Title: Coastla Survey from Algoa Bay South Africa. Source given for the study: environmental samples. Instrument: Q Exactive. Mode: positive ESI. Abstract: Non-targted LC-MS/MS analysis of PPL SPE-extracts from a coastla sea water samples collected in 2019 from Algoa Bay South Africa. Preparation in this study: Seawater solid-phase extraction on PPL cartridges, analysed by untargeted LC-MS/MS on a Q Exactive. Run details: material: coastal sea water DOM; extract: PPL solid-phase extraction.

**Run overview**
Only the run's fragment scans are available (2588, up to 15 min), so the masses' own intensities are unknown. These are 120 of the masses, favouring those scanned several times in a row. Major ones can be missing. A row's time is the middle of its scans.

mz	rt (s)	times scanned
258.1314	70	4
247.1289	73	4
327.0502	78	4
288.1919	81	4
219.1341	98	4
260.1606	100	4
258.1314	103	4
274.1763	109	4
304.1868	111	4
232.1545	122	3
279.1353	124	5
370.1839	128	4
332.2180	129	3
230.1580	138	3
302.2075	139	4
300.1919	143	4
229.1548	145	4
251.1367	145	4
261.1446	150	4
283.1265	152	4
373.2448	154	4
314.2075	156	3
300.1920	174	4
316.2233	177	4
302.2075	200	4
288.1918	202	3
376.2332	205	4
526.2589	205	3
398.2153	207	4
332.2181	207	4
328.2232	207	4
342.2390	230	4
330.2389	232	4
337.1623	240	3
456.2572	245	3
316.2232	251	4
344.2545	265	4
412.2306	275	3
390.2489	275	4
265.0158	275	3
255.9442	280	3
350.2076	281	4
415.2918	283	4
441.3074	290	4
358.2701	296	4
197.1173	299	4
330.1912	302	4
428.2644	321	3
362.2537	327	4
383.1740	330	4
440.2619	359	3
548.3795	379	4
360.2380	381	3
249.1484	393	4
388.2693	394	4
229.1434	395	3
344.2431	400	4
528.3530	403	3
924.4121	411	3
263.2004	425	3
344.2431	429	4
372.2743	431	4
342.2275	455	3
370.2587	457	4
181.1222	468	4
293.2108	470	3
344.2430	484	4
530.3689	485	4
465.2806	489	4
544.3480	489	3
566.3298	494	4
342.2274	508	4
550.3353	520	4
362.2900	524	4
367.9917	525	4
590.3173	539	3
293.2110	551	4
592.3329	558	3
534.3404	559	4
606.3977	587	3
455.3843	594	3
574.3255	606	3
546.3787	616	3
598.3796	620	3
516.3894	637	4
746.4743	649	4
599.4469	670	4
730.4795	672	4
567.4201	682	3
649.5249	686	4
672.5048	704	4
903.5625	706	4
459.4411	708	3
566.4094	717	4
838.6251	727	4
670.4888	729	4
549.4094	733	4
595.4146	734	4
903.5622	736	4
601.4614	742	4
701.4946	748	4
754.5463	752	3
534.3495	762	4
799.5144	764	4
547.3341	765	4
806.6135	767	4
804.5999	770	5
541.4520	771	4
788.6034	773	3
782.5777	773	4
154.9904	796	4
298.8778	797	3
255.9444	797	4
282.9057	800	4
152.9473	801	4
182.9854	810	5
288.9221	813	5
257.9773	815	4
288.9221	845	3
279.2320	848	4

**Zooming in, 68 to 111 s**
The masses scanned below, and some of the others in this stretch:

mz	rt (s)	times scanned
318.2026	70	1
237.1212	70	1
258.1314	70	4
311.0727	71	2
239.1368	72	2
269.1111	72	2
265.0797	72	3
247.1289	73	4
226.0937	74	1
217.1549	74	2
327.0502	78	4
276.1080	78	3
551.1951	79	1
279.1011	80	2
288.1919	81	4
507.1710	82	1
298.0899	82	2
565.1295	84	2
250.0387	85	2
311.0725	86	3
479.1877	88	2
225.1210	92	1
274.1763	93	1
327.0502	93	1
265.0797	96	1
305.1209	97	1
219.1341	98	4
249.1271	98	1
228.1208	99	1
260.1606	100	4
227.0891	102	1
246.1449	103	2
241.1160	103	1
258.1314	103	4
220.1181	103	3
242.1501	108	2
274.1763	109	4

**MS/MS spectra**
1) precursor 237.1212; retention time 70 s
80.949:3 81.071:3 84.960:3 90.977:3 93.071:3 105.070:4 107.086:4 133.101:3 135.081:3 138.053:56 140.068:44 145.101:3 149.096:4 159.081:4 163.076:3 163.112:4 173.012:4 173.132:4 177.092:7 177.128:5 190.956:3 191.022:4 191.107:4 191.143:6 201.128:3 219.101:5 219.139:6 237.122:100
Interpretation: Ion C10H18N2NaO3+, likely [M+Na]+ of C10H18N2O3; structure open. Class: Carboxylic acids and derivatives. This scan alone may not settle the call.
Candidates for C10H18N2O3 [M+Na]+, with the chance of each:
- H-Pro-Val-OH, CC(C)C(NC(=O)C1CCCN1)C(=O)O: 0.08
- Valylproline, CC(C)C(N)C(=O)N1CCCC1C(=O)O: 0.06
- something else: 0.86
Fragment ions:
- 81.071: C6H9+ loss of C4H9N2NaO3
- 93.071: C7H9+ loss of C3H9N2NaO3
- 105.070: C8H9+
- 107.086: C8H11+ loss of C2H7N2NaO3
- 135.081: C9H11O+
- 138.053: C5H9NNaO2+ loss of C5H9NO
- 140.068: C5H11NNaO2+ loss of C5H7NO
- 149.096: C10H13O+
- 163.076: C10H11O2+
- 237.122: C10H18N2NaO3+ precursor

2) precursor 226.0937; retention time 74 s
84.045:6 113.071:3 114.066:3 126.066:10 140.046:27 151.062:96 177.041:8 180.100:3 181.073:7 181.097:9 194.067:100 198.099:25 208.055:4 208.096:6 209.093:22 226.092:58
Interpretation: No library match. Ranked ion formulas (unconfirmed): C8H12N5O3+ 0.81. If right, neutral C8H11N5O3, [M+H]+. Assuming C8H12N5O3+: peaks explained: 198.099 C7H12N5O2+, 194.067 C7H8N5O2+, 181.073 C7H9N4O2+, 177.041 C7H5N4O2+, 151.062 C6H7N4O+, 140.046 C5H6N3O2+, 126.066 C5H8N3O+, 84.045 C4H6NO+. Precursor loses CO to 198.099, CH4O to 194.067, C2H5NO2 to 151.062.

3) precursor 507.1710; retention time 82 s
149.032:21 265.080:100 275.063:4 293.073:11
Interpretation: [2M+Na]+ of C10H14N2O5; a weak lead is Thymidine, Cc1cn(C2CC(O)C(CO)O2)c(=O)[nH]c1=O or something close to it. Another ion of the same compound would help confirm this.
Fragment ions:
- 149.032: C5H6N2NaO2+
- 265.080: C10H14N2NaO5+
- 275.063: C8H11N4O7+
- 293.073: C8H13N4O8+

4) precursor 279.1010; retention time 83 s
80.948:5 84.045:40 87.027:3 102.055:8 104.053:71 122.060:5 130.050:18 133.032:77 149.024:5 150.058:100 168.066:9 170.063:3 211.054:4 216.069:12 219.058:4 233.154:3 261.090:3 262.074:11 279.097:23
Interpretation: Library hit: gamma-Glutamylmethionine; C10H18N2O5S; [M+H]+; CSCCC(N=C(O)CCC(N)C(=O)O)C(=O)O. Belongs to Organic acids and derivatives / Carboxylic acids and derivatives.
Fragment ions:
- 84.045: C4H6NO+ loss of C6H13NO4S
- 87.027: C4H7S+ loss of C6H12N2O5
- 102.055: C4H8NO2+ loss of C6H11NO3S
- 104.053: C4H10NS+ loss of C6H9NO5
- 122.060: C7H8NO+
- 130.050: C5H8NO3+ loss of C5H11NO2S
- 133.032: C5H9O2S+ loss of C5H10N2O3
- 150.058: C5H12NO2S+ loss of C5H7NO3
- 168.066: C8H10NO3+
- 170.063: C8H12NOS+ loss of C2H7NO4
- 216.069: C9H14NO3S+ loss of CH5NO2
- 261.090: C10H17N2O4S+ loss of H2O
- 262.074: C10H16NO5S+ loss of NH3

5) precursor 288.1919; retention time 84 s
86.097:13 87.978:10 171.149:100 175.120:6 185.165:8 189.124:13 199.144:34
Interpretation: Ion C13H26N3O4+, likely [M+H]+ of C13H25N3O4; structure open.
Fragment ions:
- 86.097: C5H12N+
- 171.149: C9H19N2O+ loss of C4H7NO3
- 185.165: C10H21N2O+ loss of C3H5NO3
- 189.124: C8H17N2O3+ loss of C5H9NO
- 199.144: C10H19N2O2+ loss of C3H7NO2

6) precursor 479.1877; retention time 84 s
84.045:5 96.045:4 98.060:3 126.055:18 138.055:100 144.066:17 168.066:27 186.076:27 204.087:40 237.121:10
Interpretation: Likely (NAG)(NAM)-None, CC(=O)NC1C(OC2C(CO)OC(O)C(NC(C)=O)C2OC(C)C(=O)O)OC(CO)C(O)C1O or a close isomer (C19H32N2O13, [M+H-H2O]+). Class: Organooxygen compounds.
Candidates, with the chance of each:
- (NAG)(NAM)-None, CC(=O)NC1C(OC2C(CO)OC(O)C(NC(C)=O)C2OC(C)C(=O)O)OC(CO)C(O)C1O as [M+H-H2O]+: 0.48
- (NAG)(anNAM)-None, CC(=O)NC1C(OC2C3COC(O3)C(NC(C)=O)C2OC(C)C(=O)O)OC(CO)C(O)C1O as [M+H]+: 0.07
- beta-MurNAc-(1->4)-GlcpNAc, CC(=O)NC1C(O)OC(CO)C(OC2OC(CO)C(O)C(OC(C)C(=O)O)C2NC(C)=O)C1O as [M+H-H2O]+: 0.07
- CC(=O)NC1C(OC(=O)C(C)OC2C(O)C(CO)OC(O)C2NC(C)=O)OC(CO)C(O)C1O as [M+H-H2O]+: 0.03
- something else: 0.35
Fragment ions:
- 84.045: C4H6NO+
- 96.045: C5H6NO+
- 126.055: C6H8NO2+
- 138.055: C7H8NO2+
- 144.066: C6H10NO3+
- 168.066: C8H10NO3+
- 186.076: C8H12NO4+
- 204.087: C8H14NO5+

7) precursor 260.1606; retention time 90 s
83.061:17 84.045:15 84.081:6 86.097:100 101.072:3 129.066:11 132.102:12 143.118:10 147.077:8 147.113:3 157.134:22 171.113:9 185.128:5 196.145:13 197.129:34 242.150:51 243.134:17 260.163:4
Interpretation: Ion C11H22N3O4+, likely [M+H]+ of C11H21N3O4; structure open. Class: Carboxylic acids and derivatives.
Candidates for C11H21N3O4 [M+H]+, with the chance of each:
- Gln-Ile, CCC(C)C(NC(=O)C(N)CCC(N)=O)C(=O)O: 0.10
- Gln-Leu, CC(C)CC(NC(=O)C(N)CCC(N)=O)C(=O)O: 0.06
- something else: 0.84
Fragment ions:
- 83.061: C4H7N2+ loss of C7H15NO4
- 84.045: C4H6NO+ loss of C7H16N2O3
- 84.081: C5H10N+ loss of C6H12N2O4
- 86.097: C5H12N+ loss of C6H10N2O4
- 129.066: C5H9N2O2+ loss of C6H13NO2
- 132.102: C6H14NO2+ loss of C5H8N2O2
- 143.118: C7H15N2O+ loss of C4H7NO3
- 147.077: C5H11N2O3+ loss of C6H11NO
- 157.134: C8H17N2O+ loss of C3H5NO3
- 171.113: C8H15N2O2+ loss of C3H7NO2
- 185.128: C9H17N2O2+ loss of C2H5NO2
- 196.145: C10H18N3O+ loss of CH2O2 + H2O
- 197.129: C10H17N2O2+ loss of CH5NO2
- 242.150: C11H20N3O3+ loss of H2O
- 243.134: C11H19N2O4+ loss of NH3
- 260.163: C11H22N3O4+ precursor

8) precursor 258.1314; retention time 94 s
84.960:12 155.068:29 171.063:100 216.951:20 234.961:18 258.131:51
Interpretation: Tentative composition C10H21NNaO5+.
Fragment ions:
- 155.068: C6H12NaO3+ loss of C4H9NO2
- 171.063: C6H12NaO4+ loss of C4H9NO
- 258.131: C10H21NNaO5+ precursor

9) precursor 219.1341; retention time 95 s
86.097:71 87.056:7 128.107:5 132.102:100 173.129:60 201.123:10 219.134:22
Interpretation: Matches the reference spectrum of Serylleucine. Formula C9H18N2O4, ion [M+H]+, structure CC(C)CC(NC(=O)C(N)CO)C(=O)O. A positional isomer or stereoisomer could give the same spectrum. (Organic acids and derivatives / Carboxylic acids and derivatives).
Fragment ions:
- 86.097: C5H12N+ loss of C4H7NO4
- 87.056: C3H7N2O+ loss of C6H12O3
- 132.102: C6H14NO2+ loss of C3H5NO2
- 173.129: C8H17N2O2+ loss of CH2O2
- 201.123: C9H17N2O3+ loss of H2O
- 219.134: C9H19N2O4+ precursor

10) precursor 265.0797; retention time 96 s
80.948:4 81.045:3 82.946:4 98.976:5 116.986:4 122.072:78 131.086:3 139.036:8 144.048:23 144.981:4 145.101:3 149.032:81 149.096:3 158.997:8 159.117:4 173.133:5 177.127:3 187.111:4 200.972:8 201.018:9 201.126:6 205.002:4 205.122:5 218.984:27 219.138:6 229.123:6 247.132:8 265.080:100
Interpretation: [M+Na]+ of C10H14N2O5; a weak lead is Thymidine, Cc1cn(C2CC(O)C(CO)O2)c(=O)[nH]c1=O or something close to it.

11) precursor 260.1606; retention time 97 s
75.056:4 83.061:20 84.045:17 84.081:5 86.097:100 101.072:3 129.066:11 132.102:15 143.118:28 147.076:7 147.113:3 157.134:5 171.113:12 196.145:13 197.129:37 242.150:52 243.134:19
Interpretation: Ion C11H22N3O4+, likely [M+H]+ of C11H21N3O4; structure open. Class: Carboxylic acids and derivatives.
Candidates for C11H21N3O4 [M+H]+, with the chance of each:
- Gln-Ile, CCC(C)C(NC(=O)C(N)CCC(N)=O)C(=O)O: 0.10
- Gln-Leu, CC(C)CC(NC(=O)C(N)CCC(N)=O)C(=O)O: 0.06
- something else: 0.84
Fragment ions:
- 83.061: C4H7N2+ loss of C7H15NO4
- 84.045: C4H6NO+ loss of C7H16N2O3
- 84.081: C5H10N+ loss of C6H12N2O4
- 86.097: C5H12N+ loss of C6H10N2O4
- 129.066: C5H9N2O2+ loss of C6H13NO2
- 132.102: C6H14NO2+ loss of C5H8N2O2
- 143.118: C7H15N2O+ loss of C4H7NO3
- 147.076: C5H11N2O3+ loss of C6H11NO
- 157.134: C8H17N2O+ loss of C3H5NO3
- 171.113: C8H15N2O2+ loss of C3H7NO2
- 196.145: C10H18N3O+ loss of CH2O2 + H2O
- 197.129: C10H17N2O2+ loss of CH5NO2
- 242.150: C11H20N3O3+ loss of H2O
- 243.134: C11H19N2O4+ loss of NH3

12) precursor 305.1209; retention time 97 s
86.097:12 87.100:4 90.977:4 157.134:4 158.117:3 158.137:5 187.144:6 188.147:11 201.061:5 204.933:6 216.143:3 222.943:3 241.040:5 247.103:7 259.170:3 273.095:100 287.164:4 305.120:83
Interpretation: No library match. Formula: undetermined. Precursor loses CH4O to 273.095. Low-mass fragments fit 86.097 C5H12N+.

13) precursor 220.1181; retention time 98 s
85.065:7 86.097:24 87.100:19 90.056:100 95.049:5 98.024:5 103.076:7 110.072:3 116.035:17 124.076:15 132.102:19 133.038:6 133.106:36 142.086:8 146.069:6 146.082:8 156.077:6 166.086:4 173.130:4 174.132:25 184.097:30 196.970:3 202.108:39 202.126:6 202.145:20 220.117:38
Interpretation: [M+H]+ of C9H17NO5; best candidate, uncertain: pantothenic acid, CC(C)(CO)C(O)C(=O)NCCC(=O)O.
Candidates for C9H17NO5 [M+H]+, with the chance of each:
- pantothenic acid, CC(C)(CO)C(O)C(=O)NCCC(=O)O: 0.58
- something else: 0.42
Fragment ions:
- 85.065: C5H9O+ loss of C4H9NO4
- 86.097: C5H12N+ loss of C4H6O5
- 90.056: C3H8NO2+ loss of C6H10O3
- 95.049: C6H7O+
- 98.024: C4H4NO2+
- 103.076: C5H11O2+ loss of C4H7NO3
- 116.035: C4H6NO3+ loss of C5H12O2
- 124.076: C7H10NO+
- 132.102: C6H14NO2+ loss of C3H4O3
- 142.086: C7H12NO2+ loss of C2H6O3
- 146.082: C6H12NO3+ loss of C3H6O2
- 166.086: C9H12NO2+ loss of 3 H2O
- 184.097: C9H14NO3+ loss of 2 H2O
- 202.108: C9H16NO4+ loss of H2O
- 220.117: C9H18NO5+ precursor

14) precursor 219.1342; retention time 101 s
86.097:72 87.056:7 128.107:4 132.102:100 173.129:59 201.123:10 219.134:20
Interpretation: Serylleucine, C9H18N2O4, [M+H]+, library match (level 2). SMILES N(C(=O)C(N)CO)C(CC(C)C)C(=O)O A positional isomer or stereoisomer could give the same spectrum. (Carboxylic acids and derivatives).
Fragment ions:
- 86.097: C5H12N+ loss of C4H7NO4
- 87.056: C3H7N2O+ loss of C6H12O3
- 132.102: C6H14NO2+ loss of C3H5NO2
- 173.129: C8H17N2O2+ loss of CH2O2
- 201.123: C9H17N2O3+ loss of H2O
- 219.134: C9H19N2O4+ precursor

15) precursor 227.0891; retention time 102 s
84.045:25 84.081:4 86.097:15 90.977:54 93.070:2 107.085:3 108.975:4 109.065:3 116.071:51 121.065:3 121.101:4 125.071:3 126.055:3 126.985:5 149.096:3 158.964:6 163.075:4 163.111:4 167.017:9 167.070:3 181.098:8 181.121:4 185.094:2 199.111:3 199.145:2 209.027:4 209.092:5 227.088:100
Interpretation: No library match. Formula: undetermined. Low-mass fragments fit 116.071 C5H10NO2+, 84.081 C5H10N+, 84.045 C4H6NO+. Possible markers: 84.045 (glutamate or glutamine fragment).

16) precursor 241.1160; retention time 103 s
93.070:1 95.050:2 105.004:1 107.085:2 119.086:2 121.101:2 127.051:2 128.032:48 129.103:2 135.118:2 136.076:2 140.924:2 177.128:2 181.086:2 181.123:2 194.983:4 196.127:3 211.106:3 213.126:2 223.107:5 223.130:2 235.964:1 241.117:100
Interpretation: Elutes with scan 9, and the two masses fit one molecule, C9H18N2O4, as [M+H]+ there and [M+Na]+ here. So this ion is probably C9H18N2NaO4+.
Fragment ions:
- 119.086: C9H11+
- 128.032: C3H7NNaO3+ loss of C6H11NO
- 211.106: C8H16N2NaO3+ loss of CH2O
- 241.117: C9H18N2NaO4+ precursor

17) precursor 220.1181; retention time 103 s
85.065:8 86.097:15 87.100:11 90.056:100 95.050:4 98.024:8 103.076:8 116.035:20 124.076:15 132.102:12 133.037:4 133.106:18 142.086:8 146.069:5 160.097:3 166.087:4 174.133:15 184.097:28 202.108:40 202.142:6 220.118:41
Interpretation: [M+H]+ of C9H17NO5. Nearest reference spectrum pantothenic acid, CC(C)(CO)C(O)C(=O)NCCC(=O)O; the fit is partial, so an isomer is as likely. Belongs to Organic oxygen compounds > Organooxygen compounds.
Fragment ions:
- 85.065: C5H9O+ loss of C4H9NO4
- 86.097: C5H12N+ loss of C4H6O5
- 90.056: C3H8NO2+ loss of C6H10O3
- 95.050: C6H7O+
- 98.024: C4H4NO2+
- 103.076: C5H11O2+ loss of C4H7NO3
- 116.035: C4H6NO3+ loss of C5H12O2
- 124.076: C7H10NO+
- 142.086: C7H12NO2+ loss of C2H6O3
- 160.097: C7H14NO3+ loss of C2H4O2
- 166.087: C9H12NO2+ loss of 3 H2O
- 184.097: C9H14NO3+ loss of 2 H2O
- 202.108: C9H16NO4+ loss of H2O
- 220.118: C9H18NO5+ precursor

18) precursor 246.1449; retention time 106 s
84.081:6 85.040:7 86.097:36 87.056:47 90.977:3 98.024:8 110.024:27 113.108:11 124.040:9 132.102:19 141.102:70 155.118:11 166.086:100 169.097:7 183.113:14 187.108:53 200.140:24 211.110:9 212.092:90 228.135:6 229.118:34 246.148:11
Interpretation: Ion C10H20N3O4+, likely [M+H]+ of C10H19N3O4; structure open. Class: Carboxylic acids and derivatives.
Candidates for C10H19N3O4 [M+H]+, with the chance of each:
- Asparaginyl-Isoleucine, CCC(C)C(NC(=O)C(N)CC(N)=O)C(=O)O: 0.18
- Asn-Leu, CC(C)CC(NC(=O)C(N)CC(N)=O)C(=O)O: 0.04
- something else: 0.78
Fragment ions:
- 84.081: C5H10N+ loss of C5H10N2O4
- 85.040: C3H5N2O+ loss of C7H15NO3
- 86.097: C5H12N+ loss of C5H8N2O4
- 87.056: C3H7N2O+ loss of C7H13NO3
- 98.024: C4H4NO2+ loss of C6H16N2O2
- 110.024: C5H4NO2+
- 113.108: C6H13N2+ loss of C4H7NO4
- 124.040: C6H6NO2+
- 132.102: C6H14NO2+ loss of C4H6N2O2
- 141.102: C7H13N2O+ loss of C3H7NO3
- 155.118: C8H15N2O+ loss of C2H5NO3
- 166.086: C9H12NO2+
- 169.097: C8H13N2O2+ loss of C2H7NO2
- 183.113: C9H15N2O2+ loss of CH5NO2
- 187.108: C8H15N2O3+ loss of C2H5NO
- 200.140: C9H18N3O2+ loss of CH2O2
- 228.135: C10H18N3O3+ loss of H2O
- 229.118: C10H17N2O4+ loss of NH3

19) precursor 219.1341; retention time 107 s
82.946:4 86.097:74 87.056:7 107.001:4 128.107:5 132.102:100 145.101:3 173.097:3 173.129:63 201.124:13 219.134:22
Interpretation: C9H18N2O4, [M+H]+: Serylleucine or an isomer (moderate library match). CC(C)CC(NC(=O)C(N)CO)C(=O)O. Class: Organic acids and derivatives > Carboxylic acids and derivatives.
Fragment ions:
- 86.097: C5H12N+ loss of C4H7NO4
- 87.056: C3H7N2O+ loss of C6H12O3
- 132.102: C6H14NO2+ loss of C3H5NO2
- 173.129: C8H17N2O2+ loss of CH2O2
- 201.124: C9H17N2O3+ loss of H2O
- 219.134: C9H19N2O4+ precursor

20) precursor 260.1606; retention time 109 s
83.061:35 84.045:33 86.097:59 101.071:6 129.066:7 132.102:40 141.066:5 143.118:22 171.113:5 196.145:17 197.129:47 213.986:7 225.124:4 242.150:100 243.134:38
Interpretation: Ion C11H22N3O4+, likely [M+H]+ of C11H21N3O4; structure open. Class: Carboxylic acids and derivatives.
Candidates for C11H21N3O4 [M+H]+, with the chance of each:
- Gln-Ile, CCC(C)C(NC(=O)C(N)CCC(N)=O)C(=O)O: 0.10
- Gln-Leu, CC(C)CC(NC(=O)C(N)CCC(N)=O)C(=O)O: 0.06
- something else: 0.84
Fragment ions:
- 83.061: C4H7N2+ loss of C7H15NO4
- 84.045: C4H6NO+ loss of C7H16N2O3
- 86.097: C5H12N+ loss of C6H10N2O4
- 101.071: C4H9N2O+ loss of C7H13NO3
- 129.066: C5H9N2O2+ loss of C6H13NO2
- 132.102: C6H14NO2+ loss of C5H8N2O2
- 141.066: C6H9N2O2+ loss of C5H13NO2
- 143.118: C7H15N2O+ loss of C4H7NO3
- 171.113: C8H15N2O2+ loss of C3H7NO2
- 196.145: C10H18N3O+ loss of CH2O2 + H2O
- 197.129: C10H17N2O2+ loss of CH5NO2
- 242.150: C11H20N3O3+ loss of H2O
- 243.134: C11H19N2O4+ loss of NH3

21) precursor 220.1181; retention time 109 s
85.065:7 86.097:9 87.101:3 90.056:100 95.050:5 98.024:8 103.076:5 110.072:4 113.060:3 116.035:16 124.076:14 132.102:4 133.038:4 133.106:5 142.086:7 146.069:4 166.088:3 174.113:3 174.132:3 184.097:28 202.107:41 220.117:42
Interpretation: Level 2: pantothenic acid | C9H17NO5 | [M+H]+ | OC(=O)CCNC(=O)C(O)C(C)(C)CO. Compound class: Organic oxygen compounds / Organooxygen compounds.
Fragment ions:
- 85.065: C5H9O+ loss of C4H9NO4
- 86.097: C5H12N+ loss of C4H6O5
- 90.056: C3H8NO2+ loss of C6H10O3
- 95.050: C6H7O+
- 98.024: C4H4NO2+
- 103.076: C5H11O2+ loss of C4H7NO3
- 113.060: C6H9O2+ loss of C3H9NO3
- 116.035: C4H6NO3+ loss of C5H12O2
- 124.076: C7H10NO+
- 142.086: C7H12NO2+ loss of C2H6O3
- 174.113: C8H16NO3+ loss of CH2O2
- 184.097: C9H14NO3+ loss of 2 H2O
- 202.107: C9H16NO4+ loss of H2O
- 220.117: C9H18NO5+ precursor

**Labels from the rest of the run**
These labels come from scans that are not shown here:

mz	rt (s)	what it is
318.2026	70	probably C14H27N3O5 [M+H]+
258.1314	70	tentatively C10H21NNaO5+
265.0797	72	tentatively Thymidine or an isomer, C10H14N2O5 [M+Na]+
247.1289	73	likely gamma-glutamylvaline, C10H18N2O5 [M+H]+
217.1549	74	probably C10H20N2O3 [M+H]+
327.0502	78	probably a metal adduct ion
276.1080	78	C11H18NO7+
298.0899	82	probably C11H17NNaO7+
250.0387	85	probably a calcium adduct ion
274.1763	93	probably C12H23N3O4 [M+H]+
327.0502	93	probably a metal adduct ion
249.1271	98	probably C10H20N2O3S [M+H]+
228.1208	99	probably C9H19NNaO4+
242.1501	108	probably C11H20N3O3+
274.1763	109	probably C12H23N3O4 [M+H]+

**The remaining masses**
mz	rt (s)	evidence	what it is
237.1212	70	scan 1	probably C10H18N2O3 [M+Na]+
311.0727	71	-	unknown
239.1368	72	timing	probably [M+Na]+ of the molecule that gives 217.1549 (C10H20N2O3)
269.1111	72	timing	probably [M+Na]+ of the molecule that gives 247.1289 (likely gamma-glutamylvaline)
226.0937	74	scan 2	unknown
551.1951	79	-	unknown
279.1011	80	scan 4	putatively gamma-Glutamylmethionine, C10H18N2O5S [M+H]+
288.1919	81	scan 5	probably C13H25N3O4 [M+H]+
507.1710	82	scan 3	tentatively Thymidine or an isomer, C10H14N2O5 [2M+Na]+
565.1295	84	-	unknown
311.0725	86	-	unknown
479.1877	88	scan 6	likely (NAG)(NAM)-None or an isomer, C19H32N2O13 [M+H-H2O]+
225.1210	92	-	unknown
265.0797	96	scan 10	tentatively Thymidine or an isomer, C10H14N2O5 [M+Na]+
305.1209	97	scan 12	unknown
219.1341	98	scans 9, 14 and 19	putatively Serylleucine or an isomer, C9H18N2O4 [M+H]+
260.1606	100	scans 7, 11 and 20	probably C11H21N3O4 [M+H]+
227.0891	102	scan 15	unknown
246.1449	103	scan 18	probably C10H19N3O4 [M+H]+
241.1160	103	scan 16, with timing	probably [M+Na]+ of the molecule that gives 219.1341 (putatively Serylleucine or an isomer)
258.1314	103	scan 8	tentatively C10H21NNaO5+
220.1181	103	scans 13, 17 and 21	putatively pantothenic acid, C9H17NO5 [M+H]+

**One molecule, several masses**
- At 73 s, 2 masses probably come from one molecule, likely gamma-glutamylvaline (C10H18N2O5): 247.1289 [M+H]+ and 269.1111 [M+Na]+.
- At 74 s, 2 masses probably come from one molecule, C10H20N2O3: 217.1549 [M+H]+ and 239.1368 [M+Na]+.
- At 98 s, 2 masses probably come from one molecule, putatively Serylleucine or an isomer (C9H18N2O4): 219.1341 [M+H]+ and 241.1160 [M+Na]+.